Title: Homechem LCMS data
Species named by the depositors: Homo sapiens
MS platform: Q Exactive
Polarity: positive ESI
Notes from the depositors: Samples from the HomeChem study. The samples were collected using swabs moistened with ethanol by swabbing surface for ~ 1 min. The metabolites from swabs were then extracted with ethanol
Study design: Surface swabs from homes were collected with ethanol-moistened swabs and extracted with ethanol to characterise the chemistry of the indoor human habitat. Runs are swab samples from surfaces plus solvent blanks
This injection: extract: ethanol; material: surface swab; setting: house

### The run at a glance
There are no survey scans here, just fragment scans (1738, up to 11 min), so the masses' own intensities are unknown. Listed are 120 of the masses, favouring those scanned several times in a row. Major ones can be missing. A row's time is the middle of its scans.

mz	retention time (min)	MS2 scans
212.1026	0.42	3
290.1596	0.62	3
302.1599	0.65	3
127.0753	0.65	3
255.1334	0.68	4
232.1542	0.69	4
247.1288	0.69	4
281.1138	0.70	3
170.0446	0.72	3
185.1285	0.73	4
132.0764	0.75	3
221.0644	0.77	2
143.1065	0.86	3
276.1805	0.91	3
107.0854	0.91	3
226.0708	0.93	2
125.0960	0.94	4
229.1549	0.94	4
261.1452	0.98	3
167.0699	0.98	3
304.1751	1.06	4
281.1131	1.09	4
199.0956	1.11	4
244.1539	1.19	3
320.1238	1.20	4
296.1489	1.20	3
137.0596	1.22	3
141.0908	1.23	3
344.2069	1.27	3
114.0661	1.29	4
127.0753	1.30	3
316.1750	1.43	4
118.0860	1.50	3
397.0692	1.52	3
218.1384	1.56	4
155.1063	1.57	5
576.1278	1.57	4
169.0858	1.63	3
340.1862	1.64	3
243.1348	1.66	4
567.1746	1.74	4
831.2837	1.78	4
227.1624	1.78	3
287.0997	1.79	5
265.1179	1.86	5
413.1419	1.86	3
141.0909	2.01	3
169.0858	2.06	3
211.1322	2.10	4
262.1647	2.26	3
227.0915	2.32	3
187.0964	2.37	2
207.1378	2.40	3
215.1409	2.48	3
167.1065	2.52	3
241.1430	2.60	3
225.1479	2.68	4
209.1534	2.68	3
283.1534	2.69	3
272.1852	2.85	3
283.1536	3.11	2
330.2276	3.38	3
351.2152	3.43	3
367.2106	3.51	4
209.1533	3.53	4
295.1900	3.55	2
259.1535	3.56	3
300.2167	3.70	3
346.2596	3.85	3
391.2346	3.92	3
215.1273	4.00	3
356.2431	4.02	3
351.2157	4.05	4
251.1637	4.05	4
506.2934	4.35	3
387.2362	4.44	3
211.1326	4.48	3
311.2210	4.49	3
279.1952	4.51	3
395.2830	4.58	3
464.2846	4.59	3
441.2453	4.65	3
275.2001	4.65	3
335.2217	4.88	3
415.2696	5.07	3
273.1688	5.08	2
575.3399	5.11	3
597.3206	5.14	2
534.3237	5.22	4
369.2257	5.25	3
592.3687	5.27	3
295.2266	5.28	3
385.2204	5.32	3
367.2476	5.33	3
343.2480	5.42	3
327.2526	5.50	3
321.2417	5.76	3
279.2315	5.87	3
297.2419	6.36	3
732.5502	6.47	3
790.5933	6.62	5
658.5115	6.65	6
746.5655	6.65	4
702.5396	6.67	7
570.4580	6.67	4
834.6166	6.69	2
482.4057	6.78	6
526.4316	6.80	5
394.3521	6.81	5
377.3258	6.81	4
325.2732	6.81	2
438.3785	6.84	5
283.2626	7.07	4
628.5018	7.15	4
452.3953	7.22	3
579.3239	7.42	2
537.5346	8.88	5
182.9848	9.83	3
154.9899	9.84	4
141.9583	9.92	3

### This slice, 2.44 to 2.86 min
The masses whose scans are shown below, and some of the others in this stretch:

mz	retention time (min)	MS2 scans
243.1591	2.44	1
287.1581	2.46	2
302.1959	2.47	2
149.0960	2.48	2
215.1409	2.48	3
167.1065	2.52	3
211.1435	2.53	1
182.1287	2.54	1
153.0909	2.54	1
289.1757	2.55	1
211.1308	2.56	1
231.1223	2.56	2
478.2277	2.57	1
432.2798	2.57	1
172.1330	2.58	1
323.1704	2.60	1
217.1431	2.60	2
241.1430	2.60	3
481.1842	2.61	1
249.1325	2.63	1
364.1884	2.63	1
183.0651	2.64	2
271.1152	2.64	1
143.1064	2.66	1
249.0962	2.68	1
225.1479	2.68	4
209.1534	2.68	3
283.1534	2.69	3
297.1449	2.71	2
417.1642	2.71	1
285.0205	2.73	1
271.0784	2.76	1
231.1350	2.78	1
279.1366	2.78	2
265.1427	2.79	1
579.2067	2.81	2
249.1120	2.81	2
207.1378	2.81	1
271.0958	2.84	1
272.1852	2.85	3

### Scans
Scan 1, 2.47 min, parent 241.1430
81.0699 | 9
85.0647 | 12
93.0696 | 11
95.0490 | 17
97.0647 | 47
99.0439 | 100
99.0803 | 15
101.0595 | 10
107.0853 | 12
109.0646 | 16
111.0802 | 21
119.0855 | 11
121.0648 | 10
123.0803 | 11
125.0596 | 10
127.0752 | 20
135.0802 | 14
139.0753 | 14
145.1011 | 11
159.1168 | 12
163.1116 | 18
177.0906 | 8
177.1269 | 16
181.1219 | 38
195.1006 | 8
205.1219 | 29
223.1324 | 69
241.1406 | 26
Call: Composition C13H21O4+; not identified further.
Annotated peaks:
- m/z 241.1406 C13H21O4+ (precursor)
- m/z 223.1324 C13H19O3+
- m/z 205.1219 C13H17O2+
- m/z 195.1006 C11H15O3+
- m/z 181.1219 C11H17O2+
- m/z 177.1269 C12H17O+
- m/z 177.0906 C11H13O2+
- m/z 163.1116 C11H15O+
- m/z 159.1168 C12H15+
- m/z 145.1011 C11H13+
- m/z 139.0753 C8H11O2+
- m/z 127.0752 C7H11O2+
- m/z 125.0596 C7H9O2+
- m/z 123.0803 C8H11O+
- m/z 121.0648 C8H9O+
- m/z 119.0855 C9H11+
- m/z 111.0802 C7H11O+
- m/z 109.0646 C7H9O+
- m/z 107.0853 C8H11+
- m/z 101.0595 C5H9O2+
- m/z 99.0803 C6H11O+
- m/z 99.0439 C5H7O2+
- m/z 97.0647 C6H9O+
- m/z 95.0490 C6H7O+
- m/z 93.0696 C7H9+
- m/z 85.0647 C5H9O+
- m/z 81.0699 C6H9+

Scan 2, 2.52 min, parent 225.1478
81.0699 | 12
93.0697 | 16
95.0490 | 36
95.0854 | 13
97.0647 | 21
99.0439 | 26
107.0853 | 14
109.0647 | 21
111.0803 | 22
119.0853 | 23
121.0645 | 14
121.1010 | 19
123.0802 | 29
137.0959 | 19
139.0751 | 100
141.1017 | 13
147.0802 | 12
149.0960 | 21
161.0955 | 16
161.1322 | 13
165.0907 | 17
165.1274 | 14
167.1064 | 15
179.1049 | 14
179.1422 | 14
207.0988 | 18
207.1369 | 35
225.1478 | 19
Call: Composition C13H21O3+; not identified further.
Annotated peaks:
- m/z 225.1478 C13H21O3+ (precursor)
- m/z 207.1369 C13H19O2+
- m/z 179.1422 C12H19O+
- m/z 167.1064 C10H15O2+
- m/z 165.1274 C11H17O+
- m/z 165.0907 C10H13O2+
- m/z 161.1322 C12H17+
- m/z 161.0955 C11H13O+
- m/z 149.0960 C10H13O+
- m/z 147.0802 C10H11O+
- m/z 139.0751 C8H11O2+
- m/z 137.0959 C9H13O+
- m/z 123.0802 C8H11O+
- m/z 121.1010 C9H13+
- m/z 121.0645 C8H9O+
- m/z 119.0853 C9H11+
- m/z 111.0803 C7H11O+
- m/z 109.0647 C7H9O+
- m/z 107.0853 C8H11+
- m/z 99.0439 C5H7O2+
- m/z 97.0647 C6H9O+
- m/z 95.0854 C7H11+
- m/z 95.0490 C6H7O+
- m/z 93.0697 C7H9+
- m/z 81.0699 C6H9+

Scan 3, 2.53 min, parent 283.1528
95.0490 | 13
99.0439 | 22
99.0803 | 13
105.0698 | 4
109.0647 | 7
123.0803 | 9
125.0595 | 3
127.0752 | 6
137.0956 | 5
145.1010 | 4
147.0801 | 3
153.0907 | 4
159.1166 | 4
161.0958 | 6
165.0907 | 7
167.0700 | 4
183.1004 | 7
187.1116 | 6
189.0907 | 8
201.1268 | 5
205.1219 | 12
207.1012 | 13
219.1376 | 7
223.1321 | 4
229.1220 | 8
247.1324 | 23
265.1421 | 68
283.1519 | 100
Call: Best ion formula, uncertain: C15H23O5+. This scan alone may not settle the call.
Annotated peaks:
- m/z 283.1519 C15H23O5+ (precursor)
- m/z 265.1421 C15H21O4+
- m/z 247.1324 C15H19O3+
- m/z 229.1220 C15H17O2+
- m/z 223.1321 C13H19O3+
- m/z 219.1376 C14H19O2+
- m/z 207.1012 C12H15O3+
- m/z 205.1219 C13H17O2+
- m/z 201.1268 C14H17O+
- m/z 189.0907 C12H13O2+
- m/z 187.1116 C13H15O+
- m/z 183.1004 C10H15O3+
- m/z 167.0700 C9H11O3+
- m/z 165.0907 C10H13O2+
- m/z 161.0958 C11H13O+
- m/z 159.1166 C12H15+
- m/z 153.0907 C9H13O2+
- m/z 147.0801 C10H11O+
- m/z 145.1010 C11H13+
- m/z 137.0956 C9H13O+
- m/z 127.0752 C7H11O2+
- m/z 125.0595 C7H9O2+
- m/z 123.0803 C8H11O+
- m/z 109.0647 C7H9O+
- m/z 105.0698 C8H9+
- m/z 99.0803 C6H11O+
- m/z 99.0439 C5H7O2+
- m/z 95.0490 C6H7O+

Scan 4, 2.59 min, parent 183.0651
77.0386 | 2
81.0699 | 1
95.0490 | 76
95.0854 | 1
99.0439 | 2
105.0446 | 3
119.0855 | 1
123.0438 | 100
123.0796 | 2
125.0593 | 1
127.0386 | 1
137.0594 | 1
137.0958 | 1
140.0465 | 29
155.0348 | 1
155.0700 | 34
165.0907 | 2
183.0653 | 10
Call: Ion C9H11O4+, likely [M+H]+ of C9H10O4; structure open.
Annotated peaks:
- m/z 183.0653 C9H11O4+ (precursor)
- m/z 155.0700 C8H11O3+
- m/z 140.0465 C7H8O3+•
- m/z 123.0438 C7H7O2+
- m/z 95.0490 C6H7O+
Ranked candidates for C9H10O4 [M+H]+:
- Syringaldehyde, COc1cc(C=O)cc(OC)c1O (28%)
- 5-hydroxy-2,4-dimethoxybenzaldehyde, COc1cc(OC)c(C=O)cc1O (3%)
- 4-hydroxy-2,5-dimethoxybenzaldehyde, COc1cc(C=O)c(OC)cc1O (3%)
- something else (66%)

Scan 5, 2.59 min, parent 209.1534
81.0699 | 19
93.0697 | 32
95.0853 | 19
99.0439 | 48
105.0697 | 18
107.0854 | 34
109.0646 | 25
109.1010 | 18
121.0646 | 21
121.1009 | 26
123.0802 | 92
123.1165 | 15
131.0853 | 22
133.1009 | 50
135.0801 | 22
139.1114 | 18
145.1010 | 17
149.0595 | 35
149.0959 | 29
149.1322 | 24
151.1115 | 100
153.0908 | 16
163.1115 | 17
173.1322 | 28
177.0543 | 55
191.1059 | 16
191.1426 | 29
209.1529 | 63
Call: Ion C13H21O2+, likely [M+H]+ of C13H20O2; structure open.
Annotated peaks:
- m/z 209.1529 C13H21O2+ (precursor)
- m/z 191.1426 C13H19O+
- m/z 173.1322 C13H17+
- m/z 163.1115 C11H15O+
- m/z 153.0908 C9H13O2+
- m/z 151.1115 C10H15O+
- m/z 149.1322 C11H17+
- m/z 149.0959 C10H13O+
- m/z 145.1010 C11H13+
- m/z 139.1114 C9H15O+
- m/z 133.1009 C10H13+
- m/z 131.0853 C10H11+
- m/z 123.1165 C9H15+
- m/z 123.0802 C8H11O+
- m/z 121.1009 C9H13+
- m/z 121.0646 C8H9O+
- m/z 109.1010 C8H13+
- m/z 109.0646 C7H9O+
- m/z 107.0854 C8H11+
- m/z 105.0697 C8H9+
- m/z 99.0439 C5H7O2+
- m/z 95.0853 C7H11+
- m/z 93.0697 C7H9+
- m/z 81.0699 C6H9+
Ranked candidates for C13H20O2 [M+H]+:
- CC(=O)C=CC12OC1(C)CCCC2(C)C (22%)
- 3,5,5-trimethyl-4-(3-oxobutyl)cyclohex-2-en-1-one, CC(=O)CCC1C(C)=CC(=O)CC1(C)C (9%)
- something else (69%)

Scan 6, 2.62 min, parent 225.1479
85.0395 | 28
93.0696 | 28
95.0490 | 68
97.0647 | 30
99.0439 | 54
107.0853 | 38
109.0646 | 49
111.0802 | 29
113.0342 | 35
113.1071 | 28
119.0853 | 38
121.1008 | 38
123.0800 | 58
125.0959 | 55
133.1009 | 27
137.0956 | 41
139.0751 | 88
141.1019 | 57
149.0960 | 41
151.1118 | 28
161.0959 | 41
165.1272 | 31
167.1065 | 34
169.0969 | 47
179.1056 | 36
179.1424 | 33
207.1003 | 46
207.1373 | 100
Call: Composition C13H21O3+; not identified further.
Annotated peaks:
- m/z 207.1373 C13H19O2+
- m/z 179.1424 C12H19O+
- m/z 179.1056 C11H15O2+
- m/z 167.1065 C10H15O2+
- m/z 165.1272 C11H17O+
- m/z 161.0959 C11H13O+
- m/z 151.1118 C10H15O+
- m/z 149.0960 C10H13O+
- m/z 139.0751 C8H11O2+
- m/z 137.0956 C9H13O+
- m/z 133.1009 C10H13+
- m/z 123.0800 C8H11O+
- m/z 121.1008 C9H13+
- m/z 119.0853 C9H11+
- m/z 111.0802 C7H11O+
- m/z 109.0646 C7H9O+
- m/z 107.0853 C8H11+
- m/z 99.0439 C5H7O2+
- m/z 97.0647 C6H9O+
- m/z 95.0490 C6H7O+
- m/z 93.0696 C7H9+

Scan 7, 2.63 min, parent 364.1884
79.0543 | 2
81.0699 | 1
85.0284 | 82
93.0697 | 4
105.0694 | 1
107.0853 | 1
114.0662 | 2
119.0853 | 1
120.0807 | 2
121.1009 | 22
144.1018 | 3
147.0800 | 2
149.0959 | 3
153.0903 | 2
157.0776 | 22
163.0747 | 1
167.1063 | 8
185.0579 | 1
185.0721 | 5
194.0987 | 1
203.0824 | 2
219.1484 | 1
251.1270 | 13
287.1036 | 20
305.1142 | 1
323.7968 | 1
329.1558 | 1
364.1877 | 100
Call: Small ions: 121.1009 C9H13+, 85.0284 C4H5O2+. No formula scored well. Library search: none.

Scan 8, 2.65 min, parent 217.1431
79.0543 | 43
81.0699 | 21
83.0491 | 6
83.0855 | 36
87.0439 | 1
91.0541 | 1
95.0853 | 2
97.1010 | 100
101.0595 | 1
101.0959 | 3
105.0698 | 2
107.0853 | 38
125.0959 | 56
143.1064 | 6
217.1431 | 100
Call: A weak lead: MG 8:0;O, C11H22O5, [M+H-H2O]+.
Annotated peaks:
- m/z 217.1431 C11H21O4+ (precursor)
- m/z 143.1064 C8H15O2+
- m/z 107.0853 C8H11+
- m/z 97.1010 C7H13+
- m/z 83.0855 C6H11+
- m/z 83.0491 C5H7O+
- m/z 81.0699 C6H9+
- m/z 79.0543 C6H7+

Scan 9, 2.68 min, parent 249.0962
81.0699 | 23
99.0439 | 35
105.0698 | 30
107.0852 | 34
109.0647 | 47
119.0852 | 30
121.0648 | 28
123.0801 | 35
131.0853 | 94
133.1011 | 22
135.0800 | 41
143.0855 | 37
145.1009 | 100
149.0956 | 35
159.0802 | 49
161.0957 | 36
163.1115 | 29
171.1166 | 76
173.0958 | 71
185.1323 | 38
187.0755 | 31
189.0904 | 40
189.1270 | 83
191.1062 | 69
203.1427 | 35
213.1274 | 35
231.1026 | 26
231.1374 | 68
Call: Small ions: 143.0855 C11H11+, 133.1011 C10H13+, 121.0648 C8H9O+, 109.0647 C7H9O+, 105.0698 C8H9+, 81.0699 C6H9+. No formula scored well. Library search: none.

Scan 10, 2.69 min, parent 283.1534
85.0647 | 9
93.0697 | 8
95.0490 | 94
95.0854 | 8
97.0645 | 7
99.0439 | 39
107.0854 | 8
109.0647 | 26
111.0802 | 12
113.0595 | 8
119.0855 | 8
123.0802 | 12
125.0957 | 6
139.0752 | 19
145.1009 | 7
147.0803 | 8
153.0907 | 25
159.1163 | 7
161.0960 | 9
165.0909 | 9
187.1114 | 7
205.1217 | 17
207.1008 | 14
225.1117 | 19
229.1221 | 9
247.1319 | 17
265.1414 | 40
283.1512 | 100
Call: Precursor loses 2 H2O to 247.1319. Small ions: 159.1163 C12H15+, 145.1009 C11H13+, 119.0855 C9H11+, 113.0595 C6H9O2+, 109.0647 C7H9O+, 107.0854 C8H11+, 99.0439 C5H7O2+, 95.0854 C7H11+, 95.0490 C6H7O+, 93.0697 C7H9+, 85.0647 C5H9O+. No formula scored well. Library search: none.

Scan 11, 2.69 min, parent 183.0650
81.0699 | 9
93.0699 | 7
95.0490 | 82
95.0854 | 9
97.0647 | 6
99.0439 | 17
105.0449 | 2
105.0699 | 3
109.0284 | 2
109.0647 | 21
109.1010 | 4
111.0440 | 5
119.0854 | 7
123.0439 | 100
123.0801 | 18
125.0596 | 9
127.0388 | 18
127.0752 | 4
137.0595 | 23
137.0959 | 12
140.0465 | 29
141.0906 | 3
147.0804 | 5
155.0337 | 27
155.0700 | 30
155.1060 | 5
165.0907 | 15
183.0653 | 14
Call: [M+H]+ of C9H10O4, probably Syringaldehyde, COc1cc(C=O)cc(OC)c1O. Class: Phenols.
Annotated peaks:
- m/z 183.0653 C9H11O4+ (precursor)
- m/z 155.0700 C8H11O3+
- m/z 155.0337 C7H7O4+
- m/z 140.0465 C7H8O3+•
- m/z 137.0595 C8H9O2+
- m/z 127.0388 C6H7O3+
- m/z 125.0596 C7H9O2+
- m/z 123.0439 C7H7O2+
- m/z 111.0440 C6H7O2+
- m/z 109.0647 C7H9O+
- m/z 99.0439 C5H7O2+
- m/z 97.0647 C6H9O+
- m/z 95.0854 C7H11+
- m/z 95.0490 C6H7O+
- m/z 93.0699 C7H9+
- m/z 81.0699 C6H9+
Ranked candidates for C9H10O4 [M+H]+:
- Syringaldehyde, COc1cc(C=O)cc(OC)c1O (73%)
- something else (27%)

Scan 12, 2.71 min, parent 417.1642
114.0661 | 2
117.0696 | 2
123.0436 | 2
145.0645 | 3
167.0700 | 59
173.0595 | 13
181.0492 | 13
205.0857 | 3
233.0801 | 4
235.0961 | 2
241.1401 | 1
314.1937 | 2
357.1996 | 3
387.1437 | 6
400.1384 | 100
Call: Best ion formula, uncertain: C21H25N2O7+.
Annotated peaks:
- m/z 400.1384 C21H22NO7+
- m/z 233.0801 C13H13O4+
- m/z 181.0492 C9H9O4+
- m/z 173.0595 C11H9O2+
- m/z 167.0700 C9H11O3+

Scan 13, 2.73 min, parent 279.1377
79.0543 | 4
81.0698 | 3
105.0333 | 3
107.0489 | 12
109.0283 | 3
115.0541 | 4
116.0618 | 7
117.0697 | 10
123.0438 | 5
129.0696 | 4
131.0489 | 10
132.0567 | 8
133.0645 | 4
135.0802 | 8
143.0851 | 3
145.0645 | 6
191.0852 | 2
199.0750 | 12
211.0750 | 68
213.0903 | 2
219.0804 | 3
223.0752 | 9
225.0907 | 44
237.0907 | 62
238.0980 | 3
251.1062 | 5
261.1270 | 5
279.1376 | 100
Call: Composition C19H19O2+; not identified further.
Annotated peaks:
- m/z 279.1376 C19H19O2+ (precursor)
- m/z 261.1270 C19H17O+
- m/z 251.1062 C17H15O2+
- m/z 237.0907 C16H13O2+
- m/z 225.0907 C15H13O2+
- m/z 223.0752 C15H11O2+
- m/z 219.0804 C16H11O+
- m/z 211.0750 C14H11O2+
- m/z 199.0750 C13H11O2+
- m/z 145.0645 C10H9O+
- m/z 143.0851 C11H11+
- m/z 133.0645 C9H9O+
- m/z 132.0567 C9H8O+•
- m/z 131.0489 C9H7O+
- m/z 129.0696 C10H9+
- m/z 123.0438 C7H7O2+
- m/z 117.0697 C9H9+
- m/z 115.0541 C9H7+
- m/z 109.0283 C6H5O2+
- m/z 107.0489 C7H7O+
- m/z 81.0698 C6H9+
- m/z 79.0543 C6H7+

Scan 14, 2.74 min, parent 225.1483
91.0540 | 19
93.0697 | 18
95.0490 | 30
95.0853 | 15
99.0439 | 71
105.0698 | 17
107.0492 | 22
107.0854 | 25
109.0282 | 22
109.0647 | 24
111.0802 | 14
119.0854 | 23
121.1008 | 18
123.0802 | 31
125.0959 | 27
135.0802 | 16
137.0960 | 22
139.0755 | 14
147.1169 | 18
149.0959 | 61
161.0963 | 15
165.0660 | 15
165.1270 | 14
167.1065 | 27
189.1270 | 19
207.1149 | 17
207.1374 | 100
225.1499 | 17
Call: Ion C13H21O3+, likely [M+H]+ of C13H20O3; structure open.
Annotated peaks:
- m/z 225.1499 C13H21O3+ (precursor)
- m/z 207.1374 C13H19O2+
- m/z 189.1270 C13H17O+
- m/z 167.1065 C10H15O2+
- m/z 165.1270 C11H17O+
- m/z 161.0963 C11H13O+
- m/z 149.0959 C10H13O+
- m/z 147.1169 C11H15+
- m/z 139.0755 C8H11O2+
- m/z 137.0960 C9H13O+
- m/z 123.0802 C8H11O+
- m/z 121.1008 C9H13+
- m/z 119.0854 C9H11+
- m/z 111.0802 C7H11O+
- m/z 109.0647 C7H9O+
- m/z 109.0282 C6H5O2+
- m/z 107.0854 C8H11+
- m/z 107.0492 C7H7O+
- m/z 105.0698 C8H9+
- m/z 99.0439 C5H7O2+
- m/z 95.0853 C7H11+
- m/z 95.0490 C6H7O+
- m/z 93.0697 C7H9+
- m/z 91.0540 C7H7+

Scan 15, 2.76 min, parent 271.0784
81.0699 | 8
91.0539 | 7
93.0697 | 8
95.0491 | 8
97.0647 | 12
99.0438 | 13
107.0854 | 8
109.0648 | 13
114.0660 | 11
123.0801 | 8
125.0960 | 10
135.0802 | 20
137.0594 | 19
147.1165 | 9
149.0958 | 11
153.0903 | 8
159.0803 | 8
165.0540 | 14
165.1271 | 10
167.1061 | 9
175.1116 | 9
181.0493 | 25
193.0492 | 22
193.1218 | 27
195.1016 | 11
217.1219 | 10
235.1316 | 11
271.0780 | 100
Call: Small ions: 114.0660 C4H8N3O+, 109.0648 C7H9O+, 107.0854 C8H11+, 97.0647 C6H9O+, 95.0491 C6H7O+, 93.0697 C7H9+, 91.0539 C7H7+, 81.0699 C6H9+. No formula scored well. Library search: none.

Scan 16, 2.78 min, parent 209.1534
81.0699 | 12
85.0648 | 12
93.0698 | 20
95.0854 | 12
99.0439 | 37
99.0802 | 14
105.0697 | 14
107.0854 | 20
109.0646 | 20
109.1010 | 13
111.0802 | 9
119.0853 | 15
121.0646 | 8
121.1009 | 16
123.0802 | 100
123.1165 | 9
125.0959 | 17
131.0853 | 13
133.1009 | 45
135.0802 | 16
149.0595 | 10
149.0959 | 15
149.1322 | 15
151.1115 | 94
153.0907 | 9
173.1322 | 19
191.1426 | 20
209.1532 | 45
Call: Composition C13H21O2+; not identified further.
Annotated peaks:
- m/z 209.1532 C13H21O2+ (precursor)
- m/z 191.1426 C13H19O+
- m/z 173.1322 C13H17+
- m/z 153.0907 C9H13O2+
- m/z 151.1115 C10H15O+
- m/z 149.1322 C11H17+
- m/z 149.0959 C10H13O+
- m/z 133.1009 C10H13+
- m/z 131.0853 C10H11+
- m/z 123.1165 C9H15+
- m/z 123.0802 C8H11O+
- m/z 121.1009 C9H13+
- m/z 121.0646 C8H9O+
- m/z 119.0853 C9H11+
- m/z 111.0802 C7H11O+
- m/z 109.1010 C8H13+
- m/z 109.0646 C7H9O+
- m/z 107.0854 C8H11+
- m/z 105.0697 C8H9+
- m/z 99.0802 C6H11O+
- m/z 99.0439 C5H7O2+
- m/z 95.0854 C7H11+
- m/z 93.0698 C7H9+
- m/z 85.0648 C5H9O+
- m/z 81.0699 C6H9+

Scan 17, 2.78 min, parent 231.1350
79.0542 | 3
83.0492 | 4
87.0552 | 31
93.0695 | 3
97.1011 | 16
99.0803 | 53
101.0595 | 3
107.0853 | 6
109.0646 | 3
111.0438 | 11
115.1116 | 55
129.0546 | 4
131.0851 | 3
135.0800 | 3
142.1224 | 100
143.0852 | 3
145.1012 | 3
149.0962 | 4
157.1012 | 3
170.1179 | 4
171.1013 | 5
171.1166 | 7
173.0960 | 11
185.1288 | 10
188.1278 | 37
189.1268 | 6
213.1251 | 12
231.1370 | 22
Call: Composition C13H20NaO2+; not identified further. This ion alone may not settle the call.

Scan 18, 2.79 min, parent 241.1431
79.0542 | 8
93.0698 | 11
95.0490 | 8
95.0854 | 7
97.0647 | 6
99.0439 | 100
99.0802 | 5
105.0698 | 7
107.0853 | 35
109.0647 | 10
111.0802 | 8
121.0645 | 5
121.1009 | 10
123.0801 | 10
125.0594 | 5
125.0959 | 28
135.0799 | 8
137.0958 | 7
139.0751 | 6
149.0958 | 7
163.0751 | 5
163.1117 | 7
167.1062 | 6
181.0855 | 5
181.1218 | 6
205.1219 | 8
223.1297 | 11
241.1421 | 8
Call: Ion C13H21O4+, likely [M+H]+ of C13H20O4; structure open.
Annotated peaks:
- m/z 241.1421 C13H21O4+ (precursor)
- m/z 205.1219 C13H17O2+
- m/z 181.1218 C11H17O2+
- m/z 181.0855 C10H13O3+
- m/z 167.1062 C10H15O2+
- m/z 163.1117 C11H15O+
- m/z 163.0751 C10H11O2+
- m/z 149.0958 C10H13O+
- m/z 139.0751 C8H11O2+
- m/z 137.0958 C9H13O+
- m/z 125.0594 C7H9O2+
- m/z 123.0801 C8H11O+
- m/z 121.1009 C9H13+
- m/z 121.0645 C8H9O+
- m/z 111.0802 C7H11O+
- m/z 109.0647 C7H9O+
- m/z 107.0853 C8H11+
- m/z 105.0698 C8H9+
- m/z 99.0802 C6H11O+
- m/z 99.0439 C5H7O2+
- m/z 97.0647 C6H9O+
- m/z 95.0854 C7H11+
- m/z 95.0490 C6H7O+
- m/z 93.0698 C7H9+
- m/z 79.0542 C6H7+

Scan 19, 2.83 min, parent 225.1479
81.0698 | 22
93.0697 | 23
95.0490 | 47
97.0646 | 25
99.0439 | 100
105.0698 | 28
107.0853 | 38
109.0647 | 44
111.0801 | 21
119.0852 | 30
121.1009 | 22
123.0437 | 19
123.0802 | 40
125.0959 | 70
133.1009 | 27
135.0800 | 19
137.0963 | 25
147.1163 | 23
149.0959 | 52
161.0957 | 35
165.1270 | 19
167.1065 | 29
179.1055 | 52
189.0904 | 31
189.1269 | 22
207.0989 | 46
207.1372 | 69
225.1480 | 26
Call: Ion C13H21O3+, likely [M+H]+ of C13H20O3; structure open.
Annotated peaks:
- m/z 225.1480 C13H21O3+ (precursor)
- m/z 207.1372 C13H19O2+
- m/z 189.1269 C13H17O+
- m/z 179.1055 C11H15O2+
- m/z 167.1065 C10H15O2+
- m/z 165.1270 C11H17O+
- m/z 161.0957 C11H13O+
- m/z 149.0959 C10H13O+
- m/z 147.1163 C11H15+
- m/z 137.0963 C9H13O+
- m/z 133.1009 C10H13+
- m/z 123.0802 C8H11O+
- m/z 123.0437 C7H7O2+
- m/z 121.1009 C9H13+
- m/z 119.0852 C9H11+
- m/z 111.0801 C7H11O+
- m/z 109.0647 C7H9O+
- m/z 107.0853 C8H11+
- m/z 105.0698 C8H9+
- m/z 99.0439 C5H7O2+
- m/z 97.0646 C6H9O+
- m/z 95.0490 C6H7O+
- m/z 93.0697 C7H9+
- m/z 81.0698 C6H9+

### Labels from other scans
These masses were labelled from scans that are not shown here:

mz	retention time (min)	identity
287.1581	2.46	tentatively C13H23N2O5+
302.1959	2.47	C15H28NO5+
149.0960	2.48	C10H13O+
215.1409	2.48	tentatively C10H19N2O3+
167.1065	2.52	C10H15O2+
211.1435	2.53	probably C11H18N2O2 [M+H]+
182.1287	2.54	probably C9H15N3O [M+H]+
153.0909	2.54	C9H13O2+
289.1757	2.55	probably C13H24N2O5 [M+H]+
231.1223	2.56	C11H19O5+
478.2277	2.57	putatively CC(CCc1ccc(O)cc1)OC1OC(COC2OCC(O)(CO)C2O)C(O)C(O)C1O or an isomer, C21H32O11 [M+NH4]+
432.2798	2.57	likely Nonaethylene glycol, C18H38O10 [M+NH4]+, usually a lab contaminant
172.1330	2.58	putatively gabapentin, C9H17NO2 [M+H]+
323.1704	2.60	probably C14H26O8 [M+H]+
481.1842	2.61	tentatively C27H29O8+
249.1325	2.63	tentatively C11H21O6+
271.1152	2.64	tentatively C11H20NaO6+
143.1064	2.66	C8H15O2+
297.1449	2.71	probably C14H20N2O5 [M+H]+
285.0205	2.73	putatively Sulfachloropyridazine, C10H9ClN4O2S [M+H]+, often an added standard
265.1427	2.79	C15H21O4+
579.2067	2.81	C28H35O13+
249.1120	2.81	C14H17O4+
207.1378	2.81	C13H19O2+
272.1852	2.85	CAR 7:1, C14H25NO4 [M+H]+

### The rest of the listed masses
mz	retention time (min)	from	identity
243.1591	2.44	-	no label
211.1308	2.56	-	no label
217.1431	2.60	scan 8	tentatively MG 8:0;O, C11H22O5 [M+H-H2O]+
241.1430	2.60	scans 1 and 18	probably C13H20O4 [M+H]+
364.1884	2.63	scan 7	no label
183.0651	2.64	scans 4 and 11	likely Syringaldehyde, C9H10O4 [M+H]+
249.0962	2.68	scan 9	no label
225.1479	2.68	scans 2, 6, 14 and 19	probably C13H20O3 [M+H]+
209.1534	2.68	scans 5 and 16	probably C13H20O2 [M+H]+
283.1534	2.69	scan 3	tentatively C15H23O5+
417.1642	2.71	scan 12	tentatively C21H25N2O7+
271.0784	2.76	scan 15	no label
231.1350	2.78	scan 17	probably C13H20NaO2+
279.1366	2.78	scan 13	C19H19O2+
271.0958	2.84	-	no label